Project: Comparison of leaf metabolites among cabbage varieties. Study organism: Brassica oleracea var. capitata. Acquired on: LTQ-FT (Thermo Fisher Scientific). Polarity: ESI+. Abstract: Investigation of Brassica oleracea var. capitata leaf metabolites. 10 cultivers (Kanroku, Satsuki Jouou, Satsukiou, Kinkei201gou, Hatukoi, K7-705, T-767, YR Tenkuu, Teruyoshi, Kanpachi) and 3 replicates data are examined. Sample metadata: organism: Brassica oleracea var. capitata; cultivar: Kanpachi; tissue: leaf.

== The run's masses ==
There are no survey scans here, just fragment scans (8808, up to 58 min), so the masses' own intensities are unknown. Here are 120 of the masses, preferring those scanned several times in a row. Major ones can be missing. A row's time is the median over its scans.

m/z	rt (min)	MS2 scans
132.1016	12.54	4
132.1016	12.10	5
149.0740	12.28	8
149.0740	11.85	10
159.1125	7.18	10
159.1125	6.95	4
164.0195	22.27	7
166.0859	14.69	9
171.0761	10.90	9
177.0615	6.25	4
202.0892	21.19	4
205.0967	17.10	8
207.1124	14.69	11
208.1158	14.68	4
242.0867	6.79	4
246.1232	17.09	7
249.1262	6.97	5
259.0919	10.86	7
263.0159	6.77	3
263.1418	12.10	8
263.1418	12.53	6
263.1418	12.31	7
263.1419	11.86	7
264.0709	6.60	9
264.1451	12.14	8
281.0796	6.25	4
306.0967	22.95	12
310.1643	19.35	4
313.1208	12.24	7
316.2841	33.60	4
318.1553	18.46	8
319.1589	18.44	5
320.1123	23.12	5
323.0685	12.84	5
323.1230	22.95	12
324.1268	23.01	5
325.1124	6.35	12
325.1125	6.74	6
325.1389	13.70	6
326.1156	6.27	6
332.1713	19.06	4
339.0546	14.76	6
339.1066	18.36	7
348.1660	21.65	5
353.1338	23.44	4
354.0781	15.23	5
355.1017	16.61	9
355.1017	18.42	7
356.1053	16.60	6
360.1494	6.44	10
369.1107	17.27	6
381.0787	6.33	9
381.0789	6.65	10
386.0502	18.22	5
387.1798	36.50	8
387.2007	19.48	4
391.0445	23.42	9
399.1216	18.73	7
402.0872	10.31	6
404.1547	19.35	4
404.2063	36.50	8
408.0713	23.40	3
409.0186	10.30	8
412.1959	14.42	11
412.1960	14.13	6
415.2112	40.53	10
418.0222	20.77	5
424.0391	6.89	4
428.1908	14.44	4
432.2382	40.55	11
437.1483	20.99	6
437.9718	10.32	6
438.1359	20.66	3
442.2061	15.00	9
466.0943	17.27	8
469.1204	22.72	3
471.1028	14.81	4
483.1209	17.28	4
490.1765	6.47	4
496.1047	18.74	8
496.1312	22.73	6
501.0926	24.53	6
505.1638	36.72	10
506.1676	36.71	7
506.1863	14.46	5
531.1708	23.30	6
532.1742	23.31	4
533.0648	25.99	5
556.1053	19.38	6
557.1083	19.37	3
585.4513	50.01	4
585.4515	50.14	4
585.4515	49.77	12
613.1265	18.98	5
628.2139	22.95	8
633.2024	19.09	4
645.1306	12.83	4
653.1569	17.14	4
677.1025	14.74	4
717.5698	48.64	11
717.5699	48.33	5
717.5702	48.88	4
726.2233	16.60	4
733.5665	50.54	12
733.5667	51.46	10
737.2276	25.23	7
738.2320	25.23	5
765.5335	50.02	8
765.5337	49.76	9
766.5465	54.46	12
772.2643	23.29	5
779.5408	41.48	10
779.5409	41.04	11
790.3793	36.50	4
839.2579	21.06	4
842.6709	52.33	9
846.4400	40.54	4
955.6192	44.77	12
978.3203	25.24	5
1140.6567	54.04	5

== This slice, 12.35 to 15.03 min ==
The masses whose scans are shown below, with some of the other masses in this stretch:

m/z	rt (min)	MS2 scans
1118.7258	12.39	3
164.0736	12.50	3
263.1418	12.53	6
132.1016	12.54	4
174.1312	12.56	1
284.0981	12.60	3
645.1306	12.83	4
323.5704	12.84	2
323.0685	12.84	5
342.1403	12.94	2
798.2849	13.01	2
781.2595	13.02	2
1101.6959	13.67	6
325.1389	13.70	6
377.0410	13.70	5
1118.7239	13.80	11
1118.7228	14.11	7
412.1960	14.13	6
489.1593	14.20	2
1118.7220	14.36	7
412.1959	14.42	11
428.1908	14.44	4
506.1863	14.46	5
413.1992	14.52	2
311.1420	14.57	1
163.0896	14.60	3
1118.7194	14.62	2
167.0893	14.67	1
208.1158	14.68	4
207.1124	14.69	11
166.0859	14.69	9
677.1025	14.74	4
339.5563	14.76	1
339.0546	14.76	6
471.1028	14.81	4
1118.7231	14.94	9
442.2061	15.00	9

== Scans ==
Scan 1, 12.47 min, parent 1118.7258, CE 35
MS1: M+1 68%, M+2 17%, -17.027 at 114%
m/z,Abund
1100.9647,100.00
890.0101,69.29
Ion formula probably C60H96N9O11+. This ion alone may not settle the call. Much of the strong signal is not assigned to this ion.

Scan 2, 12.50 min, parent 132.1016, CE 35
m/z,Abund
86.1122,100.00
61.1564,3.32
Ion formula probably C6H14NO2+. A better scan would help confirm this. Much of the strong signal is not assigned to this ion. The spectrum may be mixed.

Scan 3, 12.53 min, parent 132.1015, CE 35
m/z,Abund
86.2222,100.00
Ion formula probably C6H14NO2+. A better scan would help confirm this. Much of the strong signal is not assigned to this ion.

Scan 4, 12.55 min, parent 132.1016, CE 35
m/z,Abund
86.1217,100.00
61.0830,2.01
Ion formula probably C6H14NO2+. A better scan would help confirm this. Much of the strong signal is not assigned to this ion. The spectrum may be mixed.

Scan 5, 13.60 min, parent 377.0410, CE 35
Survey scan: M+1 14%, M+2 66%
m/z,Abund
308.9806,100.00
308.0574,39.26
Likely inorganic or metal-containing ion.

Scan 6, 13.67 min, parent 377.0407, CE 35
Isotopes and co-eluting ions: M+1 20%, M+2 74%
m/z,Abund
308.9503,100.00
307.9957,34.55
Likely inorganic or metal-containing ion. A better scan would help confirm this.

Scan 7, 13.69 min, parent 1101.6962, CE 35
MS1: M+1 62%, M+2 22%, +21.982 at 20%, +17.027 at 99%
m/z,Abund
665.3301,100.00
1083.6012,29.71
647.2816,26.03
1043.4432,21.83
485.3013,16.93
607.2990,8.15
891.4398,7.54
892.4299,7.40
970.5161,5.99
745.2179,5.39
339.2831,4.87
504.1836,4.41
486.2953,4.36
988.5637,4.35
Tentatively Aureobasidin A, CCC(C)C1NC(=O)C2CCCN2C(=O)C(Cc2ccccc2)N(C)C(=O)C(Cc2ccccc2)NC(=O)C(C(C)C)N(C)C(=O)C(C(C)CC)OC(=O)C(C(C)(C)O)N(C)C(=O)C(CC(C)C)NC(=O)C(C(C)C)N(C)C1=O or a related isomer (C60H92N8O11, [M+H]+). A better scan would help confirm this.
Fragment ions:
- 339.2831: C12H35N8O3+

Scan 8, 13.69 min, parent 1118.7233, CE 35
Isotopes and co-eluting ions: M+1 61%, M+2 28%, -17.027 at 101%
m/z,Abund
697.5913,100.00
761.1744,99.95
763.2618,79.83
Ion formula probably C60H96N9O11+. This ion alone may not settle the call. Much of the strong signal is not assigned to this ion.

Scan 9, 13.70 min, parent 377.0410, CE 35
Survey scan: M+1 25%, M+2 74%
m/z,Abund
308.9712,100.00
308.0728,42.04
Likely inorganic or metal-containing ion. A better scan would help confirm this.

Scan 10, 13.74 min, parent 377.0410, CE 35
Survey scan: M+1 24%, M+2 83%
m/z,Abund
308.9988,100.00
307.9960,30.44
Likely inorganic or metal-containing ion. A better scan would help confirm this.

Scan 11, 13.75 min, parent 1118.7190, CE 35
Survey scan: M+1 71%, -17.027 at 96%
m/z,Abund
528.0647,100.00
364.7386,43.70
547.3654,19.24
Ion formula probably C60H96N9O11+. This ion alone may not settle the call. Much of the strong signal is not assigned to this ion.

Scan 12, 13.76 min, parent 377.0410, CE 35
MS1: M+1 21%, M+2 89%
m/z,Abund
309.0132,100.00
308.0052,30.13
Likely inorganic or metal-containing ion. A better scan would help confirm this.

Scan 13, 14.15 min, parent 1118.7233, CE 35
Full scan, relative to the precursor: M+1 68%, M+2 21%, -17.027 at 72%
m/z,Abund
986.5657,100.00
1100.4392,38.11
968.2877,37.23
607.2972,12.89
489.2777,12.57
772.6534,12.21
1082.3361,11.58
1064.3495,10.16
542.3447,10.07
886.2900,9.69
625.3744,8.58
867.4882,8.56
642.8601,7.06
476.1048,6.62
Ion formula probably C60H96N9O11+. This ion alone may not settle the call.
Fragment ions:
- 867.4882: C45H67N6O11+

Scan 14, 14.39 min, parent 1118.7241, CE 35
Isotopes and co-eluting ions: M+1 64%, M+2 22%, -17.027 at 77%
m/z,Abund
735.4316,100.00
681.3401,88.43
Likely Aureobasidin A, CCC(C)C1NC(=O)C2CCCN2C(=O)C(Cc2ccccc2)N(C)C(=O)C(Cc2ccccc2)NC(=O)C(C(C)C)N(C)C(=O)C(C(C)CC)OC(=O)C(C(C)(C)O)N(C)C(=O)C(CC(C)C)NC(=O)C(C(C)C)N(C)C1=O or a close isomer (C60H92N8O11, [M+NH4]+). A better scan would help confirm this.

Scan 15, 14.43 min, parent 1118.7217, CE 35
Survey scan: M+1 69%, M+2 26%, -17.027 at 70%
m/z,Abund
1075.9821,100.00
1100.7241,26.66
Ion formula probably C60H96N9O11+. A better scan would help confirm this. Much of the strong signal is not assigned to this ion.

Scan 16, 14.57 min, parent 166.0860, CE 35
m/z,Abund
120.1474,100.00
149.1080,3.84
Ion formula probably C9H12NO2+. A better scan would help confirm this. Much of the strong signal is not assigned to this ion.

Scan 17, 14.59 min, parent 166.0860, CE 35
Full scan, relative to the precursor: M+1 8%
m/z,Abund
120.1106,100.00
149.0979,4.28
Composition C9H12NO2+; not identified further. Much of the strong signal is not assigned to this ion.

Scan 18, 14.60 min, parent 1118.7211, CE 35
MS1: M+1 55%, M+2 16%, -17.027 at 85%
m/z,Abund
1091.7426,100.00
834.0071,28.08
Ion formula probably C60H96N9O11+. A better scan would help confirm this. Much of the strong signal is not assigned to this ion.

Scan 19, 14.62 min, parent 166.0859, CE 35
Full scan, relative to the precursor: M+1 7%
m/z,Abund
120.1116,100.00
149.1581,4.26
Composition C9H12NO2+; not identified further. Much of the strong signal is not assigned to this ion.

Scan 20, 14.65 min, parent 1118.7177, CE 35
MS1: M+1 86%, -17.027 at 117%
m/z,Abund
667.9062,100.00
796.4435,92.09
Ion formula probably C60H96N9O11+. This ion alone may not settle the call. Much of the strong signal is not assigned to this ion.

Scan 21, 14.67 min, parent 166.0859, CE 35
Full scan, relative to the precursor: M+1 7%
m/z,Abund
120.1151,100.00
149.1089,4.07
Ion formula probably C9H12NO2+. A better scan would help confirm this. Much of the strong signal is not assigned to this ion.

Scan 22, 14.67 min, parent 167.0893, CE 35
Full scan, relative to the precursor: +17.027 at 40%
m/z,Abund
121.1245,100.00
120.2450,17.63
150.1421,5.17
Ion formula probably C9H12NO2+. What was isolated is the M+1 isotope of that ion.

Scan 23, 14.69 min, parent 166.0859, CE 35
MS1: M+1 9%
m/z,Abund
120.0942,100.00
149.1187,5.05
Ion formula probably C9H12NO2+.

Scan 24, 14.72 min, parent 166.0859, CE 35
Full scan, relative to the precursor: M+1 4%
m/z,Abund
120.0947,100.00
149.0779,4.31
Ion formula probably C9H12NO2+.

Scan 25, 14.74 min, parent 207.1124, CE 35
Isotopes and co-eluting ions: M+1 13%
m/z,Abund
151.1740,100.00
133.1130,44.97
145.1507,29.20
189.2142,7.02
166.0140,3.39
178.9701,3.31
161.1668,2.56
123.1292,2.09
Ion formula probably C11H15N2O2+. This ion alone may not settle the call. Much of the strong signal is not assigned to this ion.

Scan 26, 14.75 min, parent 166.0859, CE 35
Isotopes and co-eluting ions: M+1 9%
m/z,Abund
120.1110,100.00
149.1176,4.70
Ion formula probably C9H12NO2+. Much of the strong signal is not assigned to this ion.

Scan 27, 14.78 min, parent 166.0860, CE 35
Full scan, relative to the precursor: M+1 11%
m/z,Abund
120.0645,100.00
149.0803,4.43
Ion formula probably C9H12NO2+. A better scan would help confirm this. Much of the strong signal is not assigned to this ion.

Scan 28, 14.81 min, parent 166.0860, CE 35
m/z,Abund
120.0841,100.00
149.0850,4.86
Ion formula probably C9H12NO2+. A better scan would help confirm this.

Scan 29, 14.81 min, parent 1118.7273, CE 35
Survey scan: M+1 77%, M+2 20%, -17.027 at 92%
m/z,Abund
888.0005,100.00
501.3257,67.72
Ion formula probably C60H96N9O11+. This ion alone may not settle the call. Much of the strong signal is not assigned to this ion.

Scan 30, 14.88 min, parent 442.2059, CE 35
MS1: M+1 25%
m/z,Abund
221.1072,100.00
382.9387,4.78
Likely siloxane background ion. A better scan would help confirm this.

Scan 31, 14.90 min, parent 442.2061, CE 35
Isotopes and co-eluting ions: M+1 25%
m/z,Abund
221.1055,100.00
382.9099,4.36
Likely siloxane background ion. A better scan would help confirm this.

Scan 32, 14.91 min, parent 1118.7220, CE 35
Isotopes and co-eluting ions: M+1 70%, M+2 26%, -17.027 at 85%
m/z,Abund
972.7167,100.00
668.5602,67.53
Ion formula probably C60H96N9O11+. This ion alone may not settle the call.

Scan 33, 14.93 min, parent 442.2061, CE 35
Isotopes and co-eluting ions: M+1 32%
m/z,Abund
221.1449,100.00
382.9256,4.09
Likely siloxane background ion. A better scan would help confirm this.

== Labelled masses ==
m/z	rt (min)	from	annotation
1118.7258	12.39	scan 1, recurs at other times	tentatively C60H96N9O11+ (the spectrum may be mixed) (perhaps background, or a peak's tail)
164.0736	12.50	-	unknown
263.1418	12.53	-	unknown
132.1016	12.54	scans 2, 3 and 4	tentatively C6H14NO2+ (the spectrum may be mixed)
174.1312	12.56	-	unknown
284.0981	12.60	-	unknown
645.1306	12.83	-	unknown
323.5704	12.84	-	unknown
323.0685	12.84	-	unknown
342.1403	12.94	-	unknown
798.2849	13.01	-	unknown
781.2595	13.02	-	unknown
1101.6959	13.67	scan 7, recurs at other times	tentatively Aureobasidin A or an isomer, C60H92N8O11 [M+H]+ (perhaps background, or a peak's tail)
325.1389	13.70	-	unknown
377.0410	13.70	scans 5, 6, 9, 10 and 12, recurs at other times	probably an inorganic or metal-containing ion (perhaps background, or a peak's tail)
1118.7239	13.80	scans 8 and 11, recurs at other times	tentatively C60H96N9O11+ (the spectrum may be mixed) (perhaps background, or a peak's tail)
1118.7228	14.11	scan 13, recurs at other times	tentatively C60H96N9O11+ (perhaps background, or a peak's tail)
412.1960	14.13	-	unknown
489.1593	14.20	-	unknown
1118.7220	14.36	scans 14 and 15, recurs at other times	likely Aureobasidin A or an isomer, C60H92N8O11 [M+NH4]+ (perhaps background, or a peak's tail)
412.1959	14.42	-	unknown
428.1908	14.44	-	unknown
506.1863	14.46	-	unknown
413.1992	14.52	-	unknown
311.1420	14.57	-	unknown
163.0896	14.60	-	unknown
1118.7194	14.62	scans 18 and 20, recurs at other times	tentatively C60H96N9O11+ (the spectrum may be mixed) (perhaps background, or a peak's tail)
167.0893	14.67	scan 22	perhaps an isotope peak of C9H12NO2+
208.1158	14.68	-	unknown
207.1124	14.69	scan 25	tentatively C11H15N2O2+ (the spectrum may be mixed)
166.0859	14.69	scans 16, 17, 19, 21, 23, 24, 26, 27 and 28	tentatively C9H12NO2+ (the spectrum may be mixed)
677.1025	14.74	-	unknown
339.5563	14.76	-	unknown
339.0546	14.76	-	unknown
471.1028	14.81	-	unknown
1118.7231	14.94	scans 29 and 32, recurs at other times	tentatively C60H96N9O11+ (the spectrum may be mixed) (perhaps background, or a peak's tail)
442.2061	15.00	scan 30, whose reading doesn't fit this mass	unknown